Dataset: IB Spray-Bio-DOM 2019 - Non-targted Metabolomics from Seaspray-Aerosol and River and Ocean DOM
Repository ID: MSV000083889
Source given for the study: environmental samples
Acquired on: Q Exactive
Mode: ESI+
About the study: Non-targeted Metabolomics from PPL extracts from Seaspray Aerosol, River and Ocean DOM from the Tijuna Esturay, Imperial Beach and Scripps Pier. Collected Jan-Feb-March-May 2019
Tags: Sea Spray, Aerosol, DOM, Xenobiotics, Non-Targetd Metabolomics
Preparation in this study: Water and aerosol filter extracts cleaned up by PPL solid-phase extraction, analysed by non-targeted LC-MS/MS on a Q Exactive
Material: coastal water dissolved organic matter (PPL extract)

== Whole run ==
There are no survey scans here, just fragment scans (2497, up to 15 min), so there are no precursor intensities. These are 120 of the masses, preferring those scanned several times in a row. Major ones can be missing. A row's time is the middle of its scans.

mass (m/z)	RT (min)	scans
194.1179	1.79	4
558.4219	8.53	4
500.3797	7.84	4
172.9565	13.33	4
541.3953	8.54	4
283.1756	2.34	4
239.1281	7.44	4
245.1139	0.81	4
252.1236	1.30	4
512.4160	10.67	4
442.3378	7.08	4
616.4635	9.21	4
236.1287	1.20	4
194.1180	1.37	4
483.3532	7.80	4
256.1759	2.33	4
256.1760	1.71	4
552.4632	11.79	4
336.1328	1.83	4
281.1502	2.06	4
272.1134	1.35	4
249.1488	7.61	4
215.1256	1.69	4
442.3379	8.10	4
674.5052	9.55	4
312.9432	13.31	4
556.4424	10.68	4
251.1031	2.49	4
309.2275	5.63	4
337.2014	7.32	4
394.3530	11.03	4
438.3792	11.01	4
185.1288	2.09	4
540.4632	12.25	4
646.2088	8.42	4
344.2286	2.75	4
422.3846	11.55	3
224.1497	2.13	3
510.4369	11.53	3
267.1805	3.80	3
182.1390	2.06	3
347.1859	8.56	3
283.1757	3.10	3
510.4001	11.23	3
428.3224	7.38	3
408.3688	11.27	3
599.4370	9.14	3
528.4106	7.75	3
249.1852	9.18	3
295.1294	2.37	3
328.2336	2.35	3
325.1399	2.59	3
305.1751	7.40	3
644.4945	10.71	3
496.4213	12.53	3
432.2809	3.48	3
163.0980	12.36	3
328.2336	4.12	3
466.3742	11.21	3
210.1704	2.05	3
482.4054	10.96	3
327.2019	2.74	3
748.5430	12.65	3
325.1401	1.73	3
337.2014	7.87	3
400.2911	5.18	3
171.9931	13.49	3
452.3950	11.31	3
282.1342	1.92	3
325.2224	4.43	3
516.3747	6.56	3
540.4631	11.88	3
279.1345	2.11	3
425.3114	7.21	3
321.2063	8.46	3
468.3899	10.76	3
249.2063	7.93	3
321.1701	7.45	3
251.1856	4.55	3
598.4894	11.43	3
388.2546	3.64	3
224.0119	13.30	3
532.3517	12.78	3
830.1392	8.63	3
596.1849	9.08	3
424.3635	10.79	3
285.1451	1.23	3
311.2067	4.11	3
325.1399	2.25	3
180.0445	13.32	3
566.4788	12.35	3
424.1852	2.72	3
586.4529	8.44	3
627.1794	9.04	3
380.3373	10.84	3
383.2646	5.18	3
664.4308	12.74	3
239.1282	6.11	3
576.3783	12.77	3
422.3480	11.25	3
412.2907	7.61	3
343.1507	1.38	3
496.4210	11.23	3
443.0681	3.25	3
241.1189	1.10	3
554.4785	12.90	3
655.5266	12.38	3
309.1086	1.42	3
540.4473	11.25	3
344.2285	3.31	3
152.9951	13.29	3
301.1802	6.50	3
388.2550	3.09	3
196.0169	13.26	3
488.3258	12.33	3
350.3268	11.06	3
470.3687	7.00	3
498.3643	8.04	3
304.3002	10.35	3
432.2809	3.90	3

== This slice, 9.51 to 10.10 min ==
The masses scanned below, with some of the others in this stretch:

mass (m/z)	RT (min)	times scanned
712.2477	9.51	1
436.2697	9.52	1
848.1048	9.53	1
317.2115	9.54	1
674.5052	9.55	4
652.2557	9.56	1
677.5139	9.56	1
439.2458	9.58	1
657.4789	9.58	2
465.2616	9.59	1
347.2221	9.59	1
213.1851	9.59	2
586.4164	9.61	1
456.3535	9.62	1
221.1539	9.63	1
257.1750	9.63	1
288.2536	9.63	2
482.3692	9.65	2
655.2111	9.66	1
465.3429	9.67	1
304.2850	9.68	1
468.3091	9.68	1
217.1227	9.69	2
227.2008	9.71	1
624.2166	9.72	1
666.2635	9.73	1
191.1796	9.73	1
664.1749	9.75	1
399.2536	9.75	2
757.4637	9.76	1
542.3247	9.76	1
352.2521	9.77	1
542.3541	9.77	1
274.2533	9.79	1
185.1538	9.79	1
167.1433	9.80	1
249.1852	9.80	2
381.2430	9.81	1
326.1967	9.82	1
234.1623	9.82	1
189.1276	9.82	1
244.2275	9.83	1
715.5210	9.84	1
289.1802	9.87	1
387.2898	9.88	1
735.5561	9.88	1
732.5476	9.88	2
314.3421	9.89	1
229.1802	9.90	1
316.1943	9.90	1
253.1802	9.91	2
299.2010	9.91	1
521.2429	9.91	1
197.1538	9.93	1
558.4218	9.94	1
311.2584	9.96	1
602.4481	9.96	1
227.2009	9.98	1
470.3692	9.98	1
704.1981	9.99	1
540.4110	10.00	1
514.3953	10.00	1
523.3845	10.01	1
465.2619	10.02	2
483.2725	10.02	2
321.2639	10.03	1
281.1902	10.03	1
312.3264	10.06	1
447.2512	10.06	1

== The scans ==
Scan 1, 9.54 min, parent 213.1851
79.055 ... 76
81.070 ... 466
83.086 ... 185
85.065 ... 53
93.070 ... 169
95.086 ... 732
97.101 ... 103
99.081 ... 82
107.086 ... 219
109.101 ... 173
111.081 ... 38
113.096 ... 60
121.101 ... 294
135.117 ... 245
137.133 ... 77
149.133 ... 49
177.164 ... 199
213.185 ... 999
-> Ion C13H25O2+, likely [M+H]+ of C13H24O2; structure open. Confidence 0.91.

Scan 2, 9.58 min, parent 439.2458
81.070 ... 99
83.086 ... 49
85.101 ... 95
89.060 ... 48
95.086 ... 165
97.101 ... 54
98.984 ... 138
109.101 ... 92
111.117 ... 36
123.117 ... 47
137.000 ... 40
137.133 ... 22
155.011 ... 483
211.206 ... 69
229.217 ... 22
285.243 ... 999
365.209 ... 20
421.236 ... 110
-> The ion is C20H40O8P+. Confidence 0.97. Likely class: Glycerophospholipids.

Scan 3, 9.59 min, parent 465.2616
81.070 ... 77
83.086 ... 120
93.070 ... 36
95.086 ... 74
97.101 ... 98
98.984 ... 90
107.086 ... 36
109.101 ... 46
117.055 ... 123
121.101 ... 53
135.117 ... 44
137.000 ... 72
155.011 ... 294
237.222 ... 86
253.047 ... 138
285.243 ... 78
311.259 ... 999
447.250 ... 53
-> Tentative composition C22H42O8P+. Confidence 0.81.

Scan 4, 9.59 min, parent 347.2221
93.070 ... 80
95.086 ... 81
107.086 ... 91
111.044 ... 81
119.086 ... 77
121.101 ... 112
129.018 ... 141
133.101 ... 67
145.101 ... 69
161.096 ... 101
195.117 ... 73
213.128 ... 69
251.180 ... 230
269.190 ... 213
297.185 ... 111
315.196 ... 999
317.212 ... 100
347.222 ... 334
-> Ion C21H31O4+, likely [M+H]+ of C21H30O4; structure open. Confidence 0.94.

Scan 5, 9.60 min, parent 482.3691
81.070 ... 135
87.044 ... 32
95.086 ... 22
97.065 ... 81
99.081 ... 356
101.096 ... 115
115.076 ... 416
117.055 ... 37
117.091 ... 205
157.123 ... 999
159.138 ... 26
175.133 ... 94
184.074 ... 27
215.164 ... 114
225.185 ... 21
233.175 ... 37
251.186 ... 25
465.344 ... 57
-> Ion C24H52NO8+, likely [M+NH4]+ of C24H48O8; structure open. Confidence 0.99.
Ranked candidates for C24H48O8 [M+NH4]+: 16% C=CCOCC(C)OCC(C)OCC(C)OCC(C)OCC(C)OCC(C)OCC(C)O (in silico); 5% 1,5,9,13,17,21,25,29-octaoxacyclodotriacontane, C1COCCCOCCCOCCCOCCCOCCCOCCCOCCCOC1; 5% CCC(C)(C)C(=O)OCCCOCCCOCCCOCCCOCCCOCCCO; 74% something else

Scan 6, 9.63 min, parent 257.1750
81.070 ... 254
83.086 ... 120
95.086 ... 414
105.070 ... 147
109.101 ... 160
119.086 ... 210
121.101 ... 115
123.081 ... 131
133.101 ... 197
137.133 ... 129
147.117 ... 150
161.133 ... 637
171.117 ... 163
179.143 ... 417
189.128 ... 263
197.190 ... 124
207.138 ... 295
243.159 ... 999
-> The ion is C14H25O4+. Confidence 1.00.

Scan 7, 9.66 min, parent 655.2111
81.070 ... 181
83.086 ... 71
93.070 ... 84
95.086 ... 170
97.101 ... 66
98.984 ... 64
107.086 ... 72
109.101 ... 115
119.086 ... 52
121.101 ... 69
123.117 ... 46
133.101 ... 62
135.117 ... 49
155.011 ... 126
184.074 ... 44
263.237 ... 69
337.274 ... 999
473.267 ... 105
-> Low-mass fragments fit 109.101 C8H13+, 107.086 C8H11+, 95.086 C7H11+, 93.070 C7H9+, 81.070 C6H9+.

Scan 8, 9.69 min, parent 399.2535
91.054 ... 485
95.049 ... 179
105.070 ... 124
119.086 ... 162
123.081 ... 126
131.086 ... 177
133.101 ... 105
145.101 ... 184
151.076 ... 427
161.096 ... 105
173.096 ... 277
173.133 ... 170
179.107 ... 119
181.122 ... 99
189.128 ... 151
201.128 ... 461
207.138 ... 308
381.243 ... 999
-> The ion is C25H35O4+. Confidence 1.00.

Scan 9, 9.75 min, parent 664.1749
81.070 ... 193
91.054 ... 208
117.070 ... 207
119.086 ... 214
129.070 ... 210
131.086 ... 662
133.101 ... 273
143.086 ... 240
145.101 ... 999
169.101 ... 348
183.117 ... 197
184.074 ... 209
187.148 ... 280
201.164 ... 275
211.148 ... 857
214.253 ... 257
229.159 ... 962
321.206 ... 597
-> Low-mass fragments fit 169.101 C13H13+, 145.101 C11H13+, 143.086 C11H11+, 133.101 C10H13+, 131.086 C10H11+.

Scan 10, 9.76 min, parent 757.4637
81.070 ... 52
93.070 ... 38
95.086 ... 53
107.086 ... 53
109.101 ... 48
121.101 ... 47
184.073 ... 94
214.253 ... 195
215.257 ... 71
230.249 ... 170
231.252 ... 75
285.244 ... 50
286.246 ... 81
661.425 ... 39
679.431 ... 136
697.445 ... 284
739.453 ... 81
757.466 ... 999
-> Precursor loses H2O to 739.453. Low-mass fragments fit 121.101 C9H13+, 109.101 C8H13+, 107.086 C8H11+, 95.086 C7H11+, 81.070 C6H9+.

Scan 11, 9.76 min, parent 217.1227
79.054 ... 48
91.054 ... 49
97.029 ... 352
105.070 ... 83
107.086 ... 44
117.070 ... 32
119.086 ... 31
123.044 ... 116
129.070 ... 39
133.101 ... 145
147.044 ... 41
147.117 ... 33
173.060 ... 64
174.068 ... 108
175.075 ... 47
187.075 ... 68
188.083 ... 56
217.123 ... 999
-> The ion is C14H17O2+. Confidence 1.00.

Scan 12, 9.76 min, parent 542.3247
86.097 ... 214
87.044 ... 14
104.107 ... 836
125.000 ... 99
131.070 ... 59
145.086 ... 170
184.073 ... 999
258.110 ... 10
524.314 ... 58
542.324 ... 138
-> Level 3: LPC 20:5 | C28H48NO7P | [M+H]+.

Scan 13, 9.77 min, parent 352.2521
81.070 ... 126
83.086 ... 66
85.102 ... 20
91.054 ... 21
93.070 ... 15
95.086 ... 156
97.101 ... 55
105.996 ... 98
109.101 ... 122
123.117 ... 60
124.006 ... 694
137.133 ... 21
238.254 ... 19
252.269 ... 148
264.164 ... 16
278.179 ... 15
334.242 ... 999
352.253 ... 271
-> Ion C17H38NO4S+, likely [M+H]+ of C17H37NO4S; structure open. Confidence 0.99. Likely class: Organic sulfonic acids and derivatives.

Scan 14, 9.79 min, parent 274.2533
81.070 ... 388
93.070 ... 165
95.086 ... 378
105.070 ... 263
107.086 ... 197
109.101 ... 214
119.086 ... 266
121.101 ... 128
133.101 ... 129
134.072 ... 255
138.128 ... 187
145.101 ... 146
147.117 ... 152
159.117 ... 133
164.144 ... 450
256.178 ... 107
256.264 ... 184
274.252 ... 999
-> Ion C19H32N+, likely [M+H]+ of C19H31N; structure open. Confidence 0.74.

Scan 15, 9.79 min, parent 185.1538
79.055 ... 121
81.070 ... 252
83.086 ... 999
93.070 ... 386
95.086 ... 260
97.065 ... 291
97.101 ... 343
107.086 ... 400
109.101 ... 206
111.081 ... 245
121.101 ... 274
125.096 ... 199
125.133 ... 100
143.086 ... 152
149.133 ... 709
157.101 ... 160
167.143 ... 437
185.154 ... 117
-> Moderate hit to delta-Undecalactone, CCCCCCC1CCCC(=O)O1; C11H20O2 as [M+H]+. The formula is firmer than the structure. Alternative with the same formula: gamma-Undecalactone (CCCCCCCC1CCC(=O)O1). Class: Organoheterocyclic compounds / Lactones.

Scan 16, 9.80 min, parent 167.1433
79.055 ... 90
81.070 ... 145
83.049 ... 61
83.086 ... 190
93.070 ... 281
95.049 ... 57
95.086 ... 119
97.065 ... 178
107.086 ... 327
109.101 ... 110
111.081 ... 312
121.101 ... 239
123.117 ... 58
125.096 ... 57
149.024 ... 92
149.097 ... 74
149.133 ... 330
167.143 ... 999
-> Elutes with scan 15, and the two masses fit one molecule, C11H20O2, as [M+H]+ there and [M+H-H2O]+ here. The ion is then C11H19O+.

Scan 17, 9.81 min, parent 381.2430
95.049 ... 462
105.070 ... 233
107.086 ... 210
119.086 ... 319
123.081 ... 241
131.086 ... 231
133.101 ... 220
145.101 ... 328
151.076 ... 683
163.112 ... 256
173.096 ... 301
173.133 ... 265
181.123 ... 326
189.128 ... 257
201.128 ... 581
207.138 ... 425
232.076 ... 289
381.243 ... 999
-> The ion is C25H33O3+. Confidence 1.00.

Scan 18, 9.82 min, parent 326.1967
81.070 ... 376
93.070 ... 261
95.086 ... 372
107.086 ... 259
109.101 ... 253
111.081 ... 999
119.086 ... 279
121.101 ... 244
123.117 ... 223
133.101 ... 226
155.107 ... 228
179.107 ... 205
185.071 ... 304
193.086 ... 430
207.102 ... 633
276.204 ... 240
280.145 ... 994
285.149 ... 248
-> Tentative composition C17H28NO5+. Confidence 0.66.

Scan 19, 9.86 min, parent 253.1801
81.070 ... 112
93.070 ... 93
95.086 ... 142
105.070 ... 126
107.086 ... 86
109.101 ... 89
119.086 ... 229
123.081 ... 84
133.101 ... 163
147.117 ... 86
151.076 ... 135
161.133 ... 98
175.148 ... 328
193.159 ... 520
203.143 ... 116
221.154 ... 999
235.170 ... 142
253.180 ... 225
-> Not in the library, but it fragments like Methyl jasmonate (CCC=CCC1C(=O)CCC1CC(=O)OC) offset by +28.0313 = +C2H4. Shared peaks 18, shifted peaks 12. Ion C15H25O3+, neutral C15H24O3. The link is tentative.

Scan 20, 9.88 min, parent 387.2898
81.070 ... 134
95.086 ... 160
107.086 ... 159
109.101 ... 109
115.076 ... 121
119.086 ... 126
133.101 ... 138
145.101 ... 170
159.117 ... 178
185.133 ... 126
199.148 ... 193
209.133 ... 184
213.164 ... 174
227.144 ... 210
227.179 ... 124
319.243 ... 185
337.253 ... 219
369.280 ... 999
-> The ion is C25H39O3+. Confidence 1.00. Likely class: Steroids and steroid derivatives.

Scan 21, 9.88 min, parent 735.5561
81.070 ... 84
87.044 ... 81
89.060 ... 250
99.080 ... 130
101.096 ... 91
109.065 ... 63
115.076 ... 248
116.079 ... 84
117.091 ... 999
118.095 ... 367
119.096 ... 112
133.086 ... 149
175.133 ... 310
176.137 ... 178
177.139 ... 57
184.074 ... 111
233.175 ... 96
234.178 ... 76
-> Low-mass fragments fit 133.086 C6H13O3+, 117.091 C6H13O2+, 115.076 C6H11O2+, 99.080 C6H11O+, 89.060 C4H9O2+. Possible markers: 89.060 (polyethylene glycol unit).

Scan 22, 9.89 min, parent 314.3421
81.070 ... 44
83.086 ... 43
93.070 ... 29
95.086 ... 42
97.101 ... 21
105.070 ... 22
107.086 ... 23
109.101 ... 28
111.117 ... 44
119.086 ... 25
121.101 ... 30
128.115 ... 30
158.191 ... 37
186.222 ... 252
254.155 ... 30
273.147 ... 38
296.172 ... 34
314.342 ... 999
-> Tentative composition C20H44NO+. Confidence 0.82.

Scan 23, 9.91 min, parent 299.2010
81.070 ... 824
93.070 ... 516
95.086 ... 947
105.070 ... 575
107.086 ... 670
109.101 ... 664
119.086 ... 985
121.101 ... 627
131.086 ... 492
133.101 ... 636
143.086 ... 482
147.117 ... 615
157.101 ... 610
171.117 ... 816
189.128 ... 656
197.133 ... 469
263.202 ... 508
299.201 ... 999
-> The ion is C20H27O2+. Confidence 1.00.
Ranked candidates for C20H28O3 [M+H-H2O]+: 16% hydroxyretinoate, CC(C=CC1=C(C)C(O)CCC1(C)C)=CC=CC(C)=CC(=O)O; 11% CC(C)(O)c1ccc2c(c1)CCC1C(C)(C(=O)O)CCCC21C; 8% 5,6-epoxyretinoate, CC(C=CC12OC1(C)CCCC2(C)C)=CC=CC(C)=CC(=O)O; 4% 18-hydroxyretinoate, CC(C=CC1=C(CO)CCCC1(C)C)=CC=CC(C)=CC(=O)O; 4% 16-hydroxyretinoic acid, CC(C=CC1=C(C)CCCC1(C)CO)=CC=CC(C)=CC(=O)O; 57% something else

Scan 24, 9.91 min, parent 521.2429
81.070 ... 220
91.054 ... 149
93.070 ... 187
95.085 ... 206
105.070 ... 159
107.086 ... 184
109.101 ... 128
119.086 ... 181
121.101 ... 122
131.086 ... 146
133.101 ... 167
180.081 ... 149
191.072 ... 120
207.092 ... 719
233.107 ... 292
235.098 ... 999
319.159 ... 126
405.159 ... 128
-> Ion C28H34ClN6O2+, likely [M+H]+ of C28H33ClN6O2; structure open. This scan alone may not settle the call. Confidence 0.90.

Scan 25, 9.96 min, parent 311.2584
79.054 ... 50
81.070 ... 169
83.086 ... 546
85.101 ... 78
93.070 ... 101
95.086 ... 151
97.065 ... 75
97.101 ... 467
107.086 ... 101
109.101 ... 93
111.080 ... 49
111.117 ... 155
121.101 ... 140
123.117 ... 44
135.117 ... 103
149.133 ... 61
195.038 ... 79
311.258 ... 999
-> The ion is C19H35O3+. Confidence 1.00. Likely class: Glycerolipids.

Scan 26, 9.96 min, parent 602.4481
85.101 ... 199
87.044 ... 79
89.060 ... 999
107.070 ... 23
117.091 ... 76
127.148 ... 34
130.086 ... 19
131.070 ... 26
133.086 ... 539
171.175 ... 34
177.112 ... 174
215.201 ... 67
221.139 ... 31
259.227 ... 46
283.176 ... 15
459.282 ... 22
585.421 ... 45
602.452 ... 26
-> Level 3: related to the [M+NH4]+ ion of Polidocanol, CCCCCCCCCCCCOCCOCCOCCOCCOCCOCCOCCOCCOCCO, with +O -CH2 (+1.9793 Da). 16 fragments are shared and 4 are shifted. That gives C29H60O11 ([M+NH4]+). The formula is firmer than the structure.

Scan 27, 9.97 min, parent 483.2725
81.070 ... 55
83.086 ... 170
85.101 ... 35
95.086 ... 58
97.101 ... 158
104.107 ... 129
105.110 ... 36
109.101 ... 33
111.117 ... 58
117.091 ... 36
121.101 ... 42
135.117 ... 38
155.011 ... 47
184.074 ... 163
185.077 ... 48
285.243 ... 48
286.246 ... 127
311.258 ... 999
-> Ion C22H44O9P+, likely [M+H]+ of C22H43O9P; structure open. Confidence 0.94. Likely class: Glycerophospholipids.

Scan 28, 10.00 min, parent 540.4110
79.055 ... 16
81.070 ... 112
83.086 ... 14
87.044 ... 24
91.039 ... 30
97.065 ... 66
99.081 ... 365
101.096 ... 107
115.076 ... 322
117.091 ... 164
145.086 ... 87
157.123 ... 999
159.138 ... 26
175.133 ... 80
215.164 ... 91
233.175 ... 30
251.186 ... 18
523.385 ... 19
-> Ion C27H58NO9+, likely [M+NH4]+ of C27H54O9; structure open. Confidence 0.97. Likely class: Organooxygen compounds.
Ranked candidates for C27H54O9 [M+NH4]+: 20% C=CCOCC(C)OCC(C)OCC(C)OCC(C)OCC(C)OCC(C)OCC(C)OCC(C)O (in silico); 80% something else

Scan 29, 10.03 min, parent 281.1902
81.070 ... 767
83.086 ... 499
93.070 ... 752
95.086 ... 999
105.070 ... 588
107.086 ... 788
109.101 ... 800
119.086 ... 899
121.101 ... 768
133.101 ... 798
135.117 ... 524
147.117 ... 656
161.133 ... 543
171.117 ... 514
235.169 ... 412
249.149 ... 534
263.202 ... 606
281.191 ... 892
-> Tentative composition C20H25O+. Confidence 0.87.
Ranked candidates for C20H26O2 [M+H-H2O]+: 7% Norethindrone, C#CC1(O)CCC2C3CCC4=CC(=O)CCC4C3CCC21C; 4% Norethynodrel, C#CC1(O)CCC2C3CCC4=C(CCC(=O)C4)C3CCC21C; 89% something else

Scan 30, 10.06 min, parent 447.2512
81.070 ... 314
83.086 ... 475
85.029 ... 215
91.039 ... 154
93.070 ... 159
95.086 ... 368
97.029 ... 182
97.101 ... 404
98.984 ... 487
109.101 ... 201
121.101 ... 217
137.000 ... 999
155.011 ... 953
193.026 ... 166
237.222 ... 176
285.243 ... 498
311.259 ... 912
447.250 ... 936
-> Comes out with scan 27, and together they fit one molecule, C22H43O9P, as [M+H]+ there and [M+H-2H2O]+ here. So this ion is probably C22H40O7P+.

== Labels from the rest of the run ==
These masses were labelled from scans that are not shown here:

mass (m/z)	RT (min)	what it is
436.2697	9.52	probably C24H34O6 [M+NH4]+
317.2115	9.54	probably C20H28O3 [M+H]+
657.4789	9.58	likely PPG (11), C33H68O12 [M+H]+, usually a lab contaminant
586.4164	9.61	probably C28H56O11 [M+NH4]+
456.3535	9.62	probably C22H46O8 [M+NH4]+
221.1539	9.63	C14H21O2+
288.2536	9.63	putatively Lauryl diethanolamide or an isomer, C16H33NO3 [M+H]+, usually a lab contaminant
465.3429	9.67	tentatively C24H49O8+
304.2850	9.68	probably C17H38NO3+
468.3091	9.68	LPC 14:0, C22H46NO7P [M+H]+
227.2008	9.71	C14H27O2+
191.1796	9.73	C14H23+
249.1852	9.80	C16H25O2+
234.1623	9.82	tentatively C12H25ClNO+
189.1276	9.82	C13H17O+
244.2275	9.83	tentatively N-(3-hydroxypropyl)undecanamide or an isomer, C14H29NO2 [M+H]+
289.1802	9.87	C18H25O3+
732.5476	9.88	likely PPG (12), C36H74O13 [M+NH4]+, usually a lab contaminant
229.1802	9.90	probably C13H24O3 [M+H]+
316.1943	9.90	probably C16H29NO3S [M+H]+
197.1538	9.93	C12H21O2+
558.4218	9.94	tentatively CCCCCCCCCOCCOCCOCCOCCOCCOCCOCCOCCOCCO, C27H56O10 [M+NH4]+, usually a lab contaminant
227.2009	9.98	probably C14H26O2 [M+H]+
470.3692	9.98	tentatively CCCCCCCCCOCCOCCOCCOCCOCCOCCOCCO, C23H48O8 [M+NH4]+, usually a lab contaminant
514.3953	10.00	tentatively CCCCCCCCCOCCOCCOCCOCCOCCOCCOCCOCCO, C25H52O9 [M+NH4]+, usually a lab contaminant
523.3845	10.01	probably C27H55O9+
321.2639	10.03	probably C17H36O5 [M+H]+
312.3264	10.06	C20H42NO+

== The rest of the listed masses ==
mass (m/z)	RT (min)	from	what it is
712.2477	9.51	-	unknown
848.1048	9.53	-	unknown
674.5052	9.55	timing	probably [M+NH4]+ of the molecule that gives 657.4789 (likely PPG (11)), usually a lab contaminant
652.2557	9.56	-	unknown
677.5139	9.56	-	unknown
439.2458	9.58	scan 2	C20H40O8P+
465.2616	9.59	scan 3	tentatively C22H42O8P+
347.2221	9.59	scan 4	probably C21H30O4 [M+H]+
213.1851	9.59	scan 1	probably C13H24O2 [M+H]+
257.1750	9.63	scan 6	C14H25O4+
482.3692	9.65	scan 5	probably C24H48O8 [M+NH4]+
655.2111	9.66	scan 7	unknown
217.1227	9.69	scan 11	C14H17O2+
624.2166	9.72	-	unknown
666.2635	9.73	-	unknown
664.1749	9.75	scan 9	unknown
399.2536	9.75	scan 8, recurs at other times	C25H35O4+ (perhaps background, or a peak's tail)
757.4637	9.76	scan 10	unknown
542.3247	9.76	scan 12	LPC 20:5, C28H48NO7P [M+H]+
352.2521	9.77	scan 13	probably C17H37NO4S [M+H]+
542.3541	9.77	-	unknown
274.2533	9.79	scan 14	probably C19H31N [M+H]+
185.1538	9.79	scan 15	tentatively delta-Undecalactone or an isomer, C11H20O2 [M+H]+
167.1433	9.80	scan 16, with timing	probably [M+H-H2O]+ of the molecule that gives 185.1538 (tentatively delta-Undecalactone or an isomer)
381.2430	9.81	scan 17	C25H33O3+
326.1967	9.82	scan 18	tentatively C17H28NO5+
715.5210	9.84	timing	probably [M+H]+ of the molecule that gives 732.5476 (likely PPG (12)), usually a lab contaminant
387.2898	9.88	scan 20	C25H39O3+
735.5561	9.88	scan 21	unknown
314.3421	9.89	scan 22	tentatively C20H44NO+
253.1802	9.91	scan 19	C15H25O3+
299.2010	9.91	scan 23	C20H27O2+
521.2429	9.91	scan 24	probably C28H33ClN6O2 [M+H]+
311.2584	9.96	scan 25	C19H35O3+
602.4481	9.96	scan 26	probably C29H60O11 [M+NH4]+, in a PEG-type series, so probably a contaminant
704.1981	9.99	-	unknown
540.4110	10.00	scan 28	probably C27H54O9 [M+NH4]+
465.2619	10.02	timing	probably [M+H-H2O]+ of the molecule that gives 483.2725 (C22H43O9P)
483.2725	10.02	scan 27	probably C22H43O9P [M+H]+
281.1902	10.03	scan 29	tentatively C20H25O+
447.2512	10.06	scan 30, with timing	probably [M+H-2H2O]+ of the molecule that gives 483.2725 (C22H43O9P)

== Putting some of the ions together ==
- At 9.58 min, 2 masses probably come from one molecule, likely PPG (11) (C33H68O12), usually a lab contaminant: 657.4789 [M+H]+ and 674.5052 [M+NH4]+.
- At 9.79 min, 2 masses probably come from one molecule, tentatively delta-Undecalactone or an isomer (C11H20O2): 185.1538 [M+H]+ and 167.1433 [M+H-H2O]+.
- At 9.88 min, 2 masses probably come from one molecule, likely PPG (12) (C36H74O13), usually a lab contaminant: 732.5476 [M+NH4]+ and 715.5210 [M+H]+.
- At 10.02 min, 3 masses probably come from one molecule, C22H43O9P: 483.2725 [M+H]+, 465.2619 [M+H-H2O]+ and 447.2512 [M+H-2H2O]+.